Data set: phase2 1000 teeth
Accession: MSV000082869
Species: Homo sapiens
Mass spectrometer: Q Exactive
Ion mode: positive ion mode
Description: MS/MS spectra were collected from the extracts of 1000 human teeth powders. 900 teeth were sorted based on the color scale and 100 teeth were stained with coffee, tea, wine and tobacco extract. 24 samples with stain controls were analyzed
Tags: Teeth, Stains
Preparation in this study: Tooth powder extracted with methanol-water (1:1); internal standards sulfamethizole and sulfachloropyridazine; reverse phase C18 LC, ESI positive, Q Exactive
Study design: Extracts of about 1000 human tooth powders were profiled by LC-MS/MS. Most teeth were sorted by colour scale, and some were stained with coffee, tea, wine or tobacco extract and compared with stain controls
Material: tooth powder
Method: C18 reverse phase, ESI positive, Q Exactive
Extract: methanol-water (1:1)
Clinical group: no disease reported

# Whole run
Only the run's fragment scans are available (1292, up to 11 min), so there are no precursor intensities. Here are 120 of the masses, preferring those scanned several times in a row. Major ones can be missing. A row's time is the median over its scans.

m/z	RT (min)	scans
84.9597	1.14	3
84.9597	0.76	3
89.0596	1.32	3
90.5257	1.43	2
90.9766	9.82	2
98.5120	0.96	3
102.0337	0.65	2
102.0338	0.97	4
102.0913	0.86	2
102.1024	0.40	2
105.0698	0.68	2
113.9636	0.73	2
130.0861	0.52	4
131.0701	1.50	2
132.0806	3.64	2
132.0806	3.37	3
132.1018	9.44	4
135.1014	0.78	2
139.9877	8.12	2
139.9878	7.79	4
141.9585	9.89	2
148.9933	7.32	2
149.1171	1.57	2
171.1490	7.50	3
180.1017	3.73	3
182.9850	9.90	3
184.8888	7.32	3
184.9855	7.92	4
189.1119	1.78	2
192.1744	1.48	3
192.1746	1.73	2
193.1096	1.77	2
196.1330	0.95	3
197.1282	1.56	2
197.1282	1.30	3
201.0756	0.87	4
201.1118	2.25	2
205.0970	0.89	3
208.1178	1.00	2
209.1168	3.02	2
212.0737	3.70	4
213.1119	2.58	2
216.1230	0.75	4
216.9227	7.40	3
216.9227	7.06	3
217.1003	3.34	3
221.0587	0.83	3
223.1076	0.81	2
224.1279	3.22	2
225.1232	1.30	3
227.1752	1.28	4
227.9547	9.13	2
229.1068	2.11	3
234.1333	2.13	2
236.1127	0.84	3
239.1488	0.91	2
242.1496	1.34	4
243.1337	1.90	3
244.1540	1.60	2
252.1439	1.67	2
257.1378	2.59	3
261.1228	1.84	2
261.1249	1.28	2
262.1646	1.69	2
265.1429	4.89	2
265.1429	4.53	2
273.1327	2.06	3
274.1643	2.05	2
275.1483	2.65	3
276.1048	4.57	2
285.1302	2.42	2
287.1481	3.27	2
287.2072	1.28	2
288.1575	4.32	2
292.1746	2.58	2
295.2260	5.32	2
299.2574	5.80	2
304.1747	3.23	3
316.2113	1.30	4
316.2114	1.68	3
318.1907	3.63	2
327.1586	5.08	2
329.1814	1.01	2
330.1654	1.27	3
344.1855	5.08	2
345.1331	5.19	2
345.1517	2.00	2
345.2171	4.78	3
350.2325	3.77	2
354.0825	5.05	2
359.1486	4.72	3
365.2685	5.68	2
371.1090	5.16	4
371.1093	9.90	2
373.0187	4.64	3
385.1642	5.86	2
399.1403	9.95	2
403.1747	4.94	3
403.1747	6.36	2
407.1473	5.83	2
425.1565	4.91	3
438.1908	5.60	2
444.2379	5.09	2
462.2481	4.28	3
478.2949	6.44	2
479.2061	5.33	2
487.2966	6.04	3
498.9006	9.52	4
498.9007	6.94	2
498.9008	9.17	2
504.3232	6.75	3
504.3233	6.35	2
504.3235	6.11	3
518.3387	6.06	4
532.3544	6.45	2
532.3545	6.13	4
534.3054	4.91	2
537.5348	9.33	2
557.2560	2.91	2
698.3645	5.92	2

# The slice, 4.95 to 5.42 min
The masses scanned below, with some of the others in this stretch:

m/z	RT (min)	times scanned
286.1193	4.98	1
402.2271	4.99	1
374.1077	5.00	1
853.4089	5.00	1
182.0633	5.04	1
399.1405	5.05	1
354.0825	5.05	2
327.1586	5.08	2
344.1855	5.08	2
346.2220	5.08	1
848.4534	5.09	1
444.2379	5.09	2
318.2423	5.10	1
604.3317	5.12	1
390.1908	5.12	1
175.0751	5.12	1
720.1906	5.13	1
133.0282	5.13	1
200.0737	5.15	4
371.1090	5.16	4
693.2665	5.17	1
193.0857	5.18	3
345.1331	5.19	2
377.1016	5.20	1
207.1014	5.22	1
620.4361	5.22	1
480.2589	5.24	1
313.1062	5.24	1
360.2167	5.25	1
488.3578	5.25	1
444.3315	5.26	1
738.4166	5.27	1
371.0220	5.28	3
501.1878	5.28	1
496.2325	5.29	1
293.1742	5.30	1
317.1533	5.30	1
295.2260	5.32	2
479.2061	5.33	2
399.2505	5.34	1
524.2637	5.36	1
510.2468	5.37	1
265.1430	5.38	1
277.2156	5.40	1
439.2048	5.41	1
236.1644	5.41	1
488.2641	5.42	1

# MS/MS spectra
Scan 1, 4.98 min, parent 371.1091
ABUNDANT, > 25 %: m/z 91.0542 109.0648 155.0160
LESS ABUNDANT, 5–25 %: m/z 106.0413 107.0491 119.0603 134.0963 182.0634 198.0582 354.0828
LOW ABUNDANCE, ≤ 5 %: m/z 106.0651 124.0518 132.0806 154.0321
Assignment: Composition C16H23N2O4S2+; not identified further. (p = 0.98)

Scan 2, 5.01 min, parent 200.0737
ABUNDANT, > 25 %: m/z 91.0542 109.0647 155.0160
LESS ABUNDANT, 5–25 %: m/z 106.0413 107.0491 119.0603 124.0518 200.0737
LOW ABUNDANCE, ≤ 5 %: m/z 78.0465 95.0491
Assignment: Composition C9H14NO2S+; not identified further. (p = 1.00) Class: Benzene and substituted derivatives.

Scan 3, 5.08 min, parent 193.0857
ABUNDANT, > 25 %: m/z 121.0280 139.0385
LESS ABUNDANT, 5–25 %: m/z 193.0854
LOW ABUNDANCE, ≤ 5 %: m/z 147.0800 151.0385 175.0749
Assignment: Composition C11H13O3+; not identified further. (p = 1.00)

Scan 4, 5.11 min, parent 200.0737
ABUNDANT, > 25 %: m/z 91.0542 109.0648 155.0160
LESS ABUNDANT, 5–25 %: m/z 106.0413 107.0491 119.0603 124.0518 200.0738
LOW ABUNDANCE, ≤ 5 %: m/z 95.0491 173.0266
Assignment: Composition C9H14NO2S+; not identified further. (p = 1.00) Class: Benzene and substituted derivatives.

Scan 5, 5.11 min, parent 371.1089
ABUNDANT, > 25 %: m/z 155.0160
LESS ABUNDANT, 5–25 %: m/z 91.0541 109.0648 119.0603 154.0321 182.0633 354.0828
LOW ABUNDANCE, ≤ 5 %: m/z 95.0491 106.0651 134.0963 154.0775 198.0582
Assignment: Composition C16H23N2O4S2+; not identified further. (p = 0.98)

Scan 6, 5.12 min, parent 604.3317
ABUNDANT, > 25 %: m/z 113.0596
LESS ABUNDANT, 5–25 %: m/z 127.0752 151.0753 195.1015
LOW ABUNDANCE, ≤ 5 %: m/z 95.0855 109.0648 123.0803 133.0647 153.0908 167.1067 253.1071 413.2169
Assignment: Ion C29H50NO12+, likely [M+NH4]+ of C29H46O12; structure open. (p = 0.87)

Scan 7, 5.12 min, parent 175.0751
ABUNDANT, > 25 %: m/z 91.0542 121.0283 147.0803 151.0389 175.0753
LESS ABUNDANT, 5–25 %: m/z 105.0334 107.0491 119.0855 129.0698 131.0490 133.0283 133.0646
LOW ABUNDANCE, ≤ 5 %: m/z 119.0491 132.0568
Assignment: Composition C11H11O2+; not identified further. Possibly formed in the source. (p = 1.00)

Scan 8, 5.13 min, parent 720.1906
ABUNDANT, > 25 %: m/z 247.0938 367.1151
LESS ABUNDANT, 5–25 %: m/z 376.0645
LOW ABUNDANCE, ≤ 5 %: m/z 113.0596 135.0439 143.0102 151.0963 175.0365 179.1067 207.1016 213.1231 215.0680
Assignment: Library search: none. No formula scored well.

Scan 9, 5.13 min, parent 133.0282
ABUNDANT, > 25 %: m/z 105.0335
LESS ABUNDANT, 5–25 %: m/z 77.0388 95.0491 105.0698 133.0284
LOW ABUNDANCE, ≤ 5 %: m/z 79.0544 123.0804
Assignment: Composition C8H5O2+; not identified further. (p = 1.00).
Structure candidates, most likely first: 2-carboxybenzaldehyde, O=Cc1ccccc1C(=O)O as [M+H-H2O]+: 5%; pentalene-1,6-dione, O=c1ccc2ccc(=O)c1=2 as [M+H]+: 5%; bicyclo[4.2.0]octa-1(8),3,5-triene-2,7-dione, O=c1cccc2c(=O)cc1-2 as [M+H]+: 4%; pentalene-1,4-dione, O=c1ccc2c(=O)ccc1=2 as [M+H]+: 4%; something else: 82%

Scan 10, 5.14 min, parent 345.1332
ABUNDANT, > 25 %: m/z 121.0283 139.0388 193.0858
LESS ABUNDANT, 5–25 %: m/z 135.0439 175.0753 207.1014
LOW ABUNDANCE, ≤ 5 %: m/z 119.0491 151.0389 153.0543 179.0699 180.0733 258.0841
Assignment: Ion C19H21O6+, likely [M+H]+ of C19H20O6; structure open. (p = 0.73)

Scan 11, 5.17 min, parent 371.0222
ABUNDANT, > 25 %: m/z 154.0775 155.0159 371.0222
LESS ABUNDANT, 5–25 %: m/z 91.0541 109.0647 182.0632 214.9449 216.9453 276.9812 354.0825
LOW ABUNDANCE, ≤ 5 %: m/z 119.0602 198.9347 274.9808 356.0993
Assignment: Reads as inorganic or metal-containing ion. A better scan would help confirm this. (p = 0.74)

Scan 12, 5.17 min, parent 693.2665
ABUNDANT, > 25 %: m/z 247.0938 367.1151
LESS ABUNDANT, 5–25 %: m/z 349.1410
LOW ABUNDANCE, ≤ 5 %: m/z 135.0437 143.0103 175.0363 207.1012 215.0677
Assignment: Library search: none. Formula candidates: C39H42NaO10+ 0.57. The first would be C39H42O10 as [M+Na]+.

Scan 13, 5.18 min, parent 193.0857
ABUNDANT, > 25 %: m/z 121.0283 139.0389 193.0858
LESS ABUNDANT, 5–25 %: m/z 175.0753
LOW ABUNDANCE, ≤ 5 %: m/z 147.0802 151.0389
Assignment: Composition C11H13O3+; not identified further. (p = 1.00)

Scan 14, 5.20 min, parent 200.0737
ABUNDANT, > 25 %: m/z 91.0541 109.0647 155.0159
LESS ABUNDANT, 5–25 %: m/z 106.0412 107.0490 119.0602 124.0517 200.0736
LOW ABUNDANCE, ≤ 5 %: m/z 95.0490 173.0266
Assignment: Composition C9H14NO2S+; not identified further. (p = 1.00) Class: Benzene and substituted derivatives.

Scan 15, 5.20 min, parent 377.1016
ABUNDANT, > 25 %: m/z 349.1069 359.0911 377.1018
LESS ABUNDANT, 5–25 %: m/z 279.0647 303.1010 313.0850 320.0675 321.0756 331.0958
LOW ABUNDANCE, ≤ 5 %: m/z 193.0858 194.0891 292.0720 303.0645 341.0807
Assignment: Composition C22H17O6+; not identified further. (p = 1.00)

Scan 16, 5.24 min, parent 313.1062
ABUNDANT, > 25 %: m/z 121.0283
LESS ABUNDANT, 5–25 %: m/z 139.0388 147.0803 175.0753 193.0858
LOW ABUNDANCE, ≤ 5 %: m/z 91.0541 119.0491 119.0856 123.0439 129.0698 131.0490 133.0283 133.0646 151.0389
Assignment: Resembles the [M+H]+ spectrum of 7,8,2'-Trihydroxyflavone (O=c1cc(-c2ccccc2O)oc2c(O)c(O)ccc12, m/z 271.0601); the precursor differs by +C3H6. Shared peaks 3, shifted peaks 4. Formula C18H16O5, [M+H]+. The formula is firmer than the structure.

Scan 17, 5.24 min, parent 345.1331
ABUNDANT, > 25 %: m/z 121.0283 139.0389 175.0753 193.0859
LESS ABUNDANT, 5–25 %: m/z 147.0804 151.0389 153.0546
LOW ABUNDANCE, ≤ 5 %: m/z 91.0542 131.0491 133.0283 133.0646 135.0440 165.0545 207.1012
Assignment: Ion C19H21O6+, likely [M+H]+ of C19H20O6; structure open. (p = 0.73)

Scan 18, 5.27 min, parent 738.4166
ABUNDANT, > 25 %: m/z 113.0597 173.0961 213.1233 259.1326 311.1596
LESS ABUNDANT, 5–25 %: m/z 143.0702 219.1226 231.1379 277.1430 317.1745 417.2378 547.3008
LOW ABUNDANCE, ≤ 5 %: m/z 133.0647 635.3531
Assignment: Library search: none. No formula scored well. Low-mass fragments fit 143.0702 C7H11O3+, 113.0597 C6H9O2+.

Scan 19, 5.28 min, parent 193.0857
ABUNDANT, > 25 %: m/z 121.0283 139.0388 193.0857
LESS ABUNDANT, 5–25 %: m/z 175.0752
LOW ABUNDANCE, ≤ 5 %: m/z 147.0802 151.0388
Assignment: Composition C11H13O3+; not identified further. (p = 1.00)

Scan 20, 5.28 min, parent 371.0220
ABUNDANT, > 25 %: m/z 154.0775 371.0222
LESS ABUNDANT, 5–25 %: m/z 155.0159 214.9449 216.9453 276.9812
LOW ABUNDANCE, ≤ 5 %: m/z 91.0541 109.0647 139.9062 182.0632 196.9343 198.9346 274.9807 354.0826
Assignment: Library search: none. No formula scored well. Low-mass fragments fit 109.0647 C7H9O+, 91.0541 C7H7+.

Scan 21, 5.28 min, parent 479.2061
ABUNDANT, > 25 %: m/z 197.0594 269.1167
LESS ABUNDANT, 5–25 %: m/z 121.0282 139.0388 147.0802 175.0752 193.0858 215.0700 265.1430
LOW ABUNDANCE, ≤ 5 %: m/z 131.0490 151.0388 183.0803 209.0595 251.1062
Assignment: The ion is best explained as C28H31O7+.

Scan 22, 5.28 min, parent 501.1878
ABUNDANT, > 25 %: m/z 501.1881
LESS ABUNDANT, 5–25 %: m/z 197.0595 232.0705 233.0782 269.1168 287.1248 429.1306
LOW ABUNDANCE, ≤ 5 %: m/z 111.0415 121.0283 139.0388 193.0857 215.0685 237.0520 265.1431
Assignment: Tentative composition C25H34KO8+. Another ion of the same compound would help confirm this. (p = 0.78)

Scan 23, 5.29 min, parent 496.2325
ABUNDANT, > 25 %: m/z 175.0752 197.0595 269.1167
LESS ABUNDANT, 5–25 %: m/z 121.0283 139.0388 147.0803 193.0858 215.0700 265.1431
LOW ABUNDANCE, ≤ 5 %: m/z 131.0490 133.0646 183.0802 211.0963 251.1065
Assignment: Tentative composition C28H34NO7+. Another ion of the same compound would help confirm this. (p = 0.68)

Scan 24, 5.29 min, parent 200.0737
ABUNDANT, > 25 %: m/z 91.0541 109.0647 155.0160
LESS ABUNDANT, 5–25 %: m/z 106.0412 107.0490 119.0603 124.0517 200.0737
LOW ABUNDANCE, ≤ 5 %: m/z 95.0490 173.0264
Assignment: Composition C9H14NO2S+; not identified further. (p = 1.00) Class: Benzene and substituted derivatives.

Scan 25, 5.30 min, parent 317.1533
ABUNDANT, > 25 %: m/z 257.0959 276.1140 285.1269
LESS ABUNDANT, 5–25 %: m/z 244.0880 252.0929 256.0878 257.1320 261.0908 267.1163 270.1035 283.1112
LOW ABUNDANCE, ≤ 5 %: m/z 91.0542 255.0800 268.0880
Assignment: Composition C22H21O2+; not identified further. (p = 0.90)

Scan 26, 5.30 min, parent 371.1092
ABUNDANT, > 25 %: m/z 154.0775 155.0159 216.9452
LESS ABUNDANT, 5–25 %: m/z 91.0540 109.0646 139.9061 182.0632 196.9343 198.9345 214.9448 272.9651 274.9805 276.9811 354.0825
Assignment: Ion C16H23N2O4S2+, likely [M+NH4]+ of C16H19NO4S2; structure open. (p = 0.88). Class: Benzene and substituted derivatives. A better scan would help confirm this.
Structure candidates for C16H19NO4S2 [M+NH4]+, most likely first: CCN(S(=O)(=O)c1ccc(C)cc1)S(=O)(=O)c1ccc(C)cc1: 39%; CCN(S(=O)(=O)c1ccccc1C)S(=O)(=O)c1ccccc1C: 8%; something else: 53%

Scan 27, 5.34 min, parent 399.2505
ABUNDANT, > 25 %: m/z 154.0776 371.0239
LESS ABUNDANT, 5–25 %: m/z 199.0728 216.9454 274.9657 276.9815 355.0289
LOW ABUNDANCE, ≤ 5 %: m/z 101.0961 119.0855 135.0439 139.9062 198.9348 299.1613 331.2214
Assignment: Tentative composition C18H40O7P+. Much of the strong signal is not assigned to this ion.

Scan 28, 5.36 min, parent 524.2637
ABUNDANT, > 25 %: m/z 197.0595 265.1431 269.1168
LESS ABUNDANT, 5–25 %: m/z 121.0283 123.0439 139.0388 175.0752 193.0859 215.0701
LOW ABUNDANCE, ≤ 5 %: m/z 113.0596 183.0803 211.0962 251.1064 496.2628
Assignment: Formula only (level 4): ion C30H38NO7+; adduct uncertain.

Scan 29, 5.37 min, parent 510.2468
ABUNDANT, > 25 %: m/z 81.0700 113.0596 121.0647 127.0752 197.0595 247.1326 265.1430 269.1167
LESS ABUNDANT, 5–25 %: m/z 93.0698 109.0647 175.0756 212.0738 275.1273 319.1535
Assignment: Tentative composition C27H37NNaO7+. Another ion of the same compound would help confirm this. (p = 0.84)

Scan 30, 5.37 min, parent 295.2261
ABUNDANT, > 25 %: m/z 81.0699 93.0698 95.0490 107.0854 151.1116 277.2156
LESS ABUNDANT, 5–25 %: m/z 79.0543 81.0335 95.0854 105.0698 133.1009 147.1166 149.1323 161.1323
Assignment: Tentatively the lipid FA 18:3;O (C18H30O3, [M+H]+). (p = 0.55)

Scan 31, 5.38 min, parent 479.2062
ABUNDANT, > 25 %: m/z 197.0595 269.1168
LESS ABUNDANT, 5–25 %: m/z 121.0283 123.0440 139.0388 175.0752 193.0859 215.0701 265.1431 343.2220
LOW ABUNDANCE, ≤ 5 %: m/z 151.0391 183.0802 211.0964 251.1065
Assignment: Level 4: C28H31O7+.

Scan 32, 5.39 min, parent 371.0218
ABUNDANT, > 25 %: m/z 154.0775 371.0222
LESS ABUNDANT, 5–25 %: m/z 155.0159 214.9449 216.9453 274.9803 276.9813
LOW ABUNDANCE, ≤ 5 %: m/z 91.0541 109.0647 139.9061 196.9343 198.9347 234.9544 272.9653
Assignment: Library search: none. No formula scored well. Low-mass fragments fit 109.0647 C7H9O+, 91.0541 C7H7+.

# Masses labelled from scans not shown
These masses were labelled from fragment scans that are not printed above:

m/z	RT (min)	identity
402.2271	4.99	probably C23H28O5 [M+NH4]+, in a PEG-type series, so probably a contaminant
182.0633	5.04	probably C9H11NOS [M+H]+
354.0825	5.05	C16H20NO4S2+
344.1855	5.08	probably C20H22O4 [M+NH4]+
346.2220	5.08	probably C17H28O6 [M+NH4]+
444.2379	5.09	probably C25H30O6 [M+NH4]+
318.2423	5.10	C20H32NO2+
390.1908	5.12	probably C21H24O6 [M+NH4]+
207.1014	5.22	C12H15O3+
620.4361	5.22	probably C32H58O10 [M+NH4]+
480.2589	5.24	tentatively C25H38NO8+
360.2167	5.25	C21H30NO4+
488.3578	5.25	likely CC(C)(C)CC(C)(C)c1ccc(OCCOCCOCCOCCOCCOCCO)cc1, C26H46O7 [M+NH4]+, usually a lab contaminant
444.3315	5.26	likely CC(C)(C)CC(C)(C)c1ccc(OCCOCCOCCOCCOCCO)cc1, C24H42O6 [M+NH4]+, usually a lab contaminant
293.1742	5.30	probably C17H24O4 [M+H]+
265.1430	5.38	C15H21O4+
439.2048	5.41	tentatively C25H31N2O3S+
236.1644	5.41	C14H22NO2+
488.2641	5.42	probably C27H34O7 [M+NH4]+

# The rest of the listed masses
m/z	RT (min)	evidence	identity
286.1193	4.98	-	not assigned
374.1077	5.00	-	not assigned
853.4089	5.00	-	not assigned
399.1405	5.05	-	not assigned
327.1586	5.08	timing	probably [M+H]+ of the molecule that gives 344.1855 (C20H22O4)
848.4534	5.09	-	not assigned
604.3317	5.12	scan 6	probably C29H46O12 [M+NH4]+
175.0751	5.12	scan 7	C11H11O2+
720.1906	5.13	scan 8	not assigned
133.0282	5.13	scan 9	C8H5O2+
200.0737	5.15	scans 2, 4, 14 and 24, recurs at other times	C9H14NO2S+ (perhaps background, or a peak's tail)
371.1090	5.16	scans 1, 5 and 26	probably C16H19NO4S2 [M+NH4]+
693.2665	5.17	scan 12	not assigned
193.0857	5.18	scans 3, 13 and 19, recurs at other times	C11H13O3+ (perhaps background, or a peak's tail)
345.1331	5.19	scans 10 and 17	probably C19H20O6 [M+H]+
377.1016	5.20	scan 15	C22H17O6+
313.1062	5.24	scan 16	probably C18H16O5 [M+H]+
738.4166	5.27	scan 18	not assigned
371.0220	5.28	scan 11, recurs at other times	probably an inorganic or metal-containing ion (perhaps background, or a peak's tail)
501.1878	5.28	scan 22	tentatively C25H34KO8+
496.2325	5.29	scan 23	tentatively C28H34NO7+
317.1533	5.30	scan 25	C22H21O2+
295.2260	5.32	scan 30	tentatively FA 18:3;O, C18H30O3 [M+H]+
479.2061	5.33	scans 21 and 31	C28H31O7+
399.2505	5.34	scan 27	tentatively C18H40O7P+ (the spectrum may be mixed)
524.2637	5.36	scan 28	C30H38NO7+
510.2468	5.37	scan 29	tentatively C27H37NNaO7+
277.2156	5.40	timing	probably [M+H-H2O]+ of the molecule that gives 295.2260 (tentatively FA 18:3;O)

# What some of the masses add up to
- At 5.08 min, 2 masses probably come from one molecule, C20H22O4: 344.1855 [M+NH4]+ and 327.1586 [M+H]+.
- At 5.32 min, 2 masses probably come from one molecule, tentatively FA 18:3;O (C18H30O3): 295.2260 [M+H]+ and 277.2156 [M+H-H2O]+.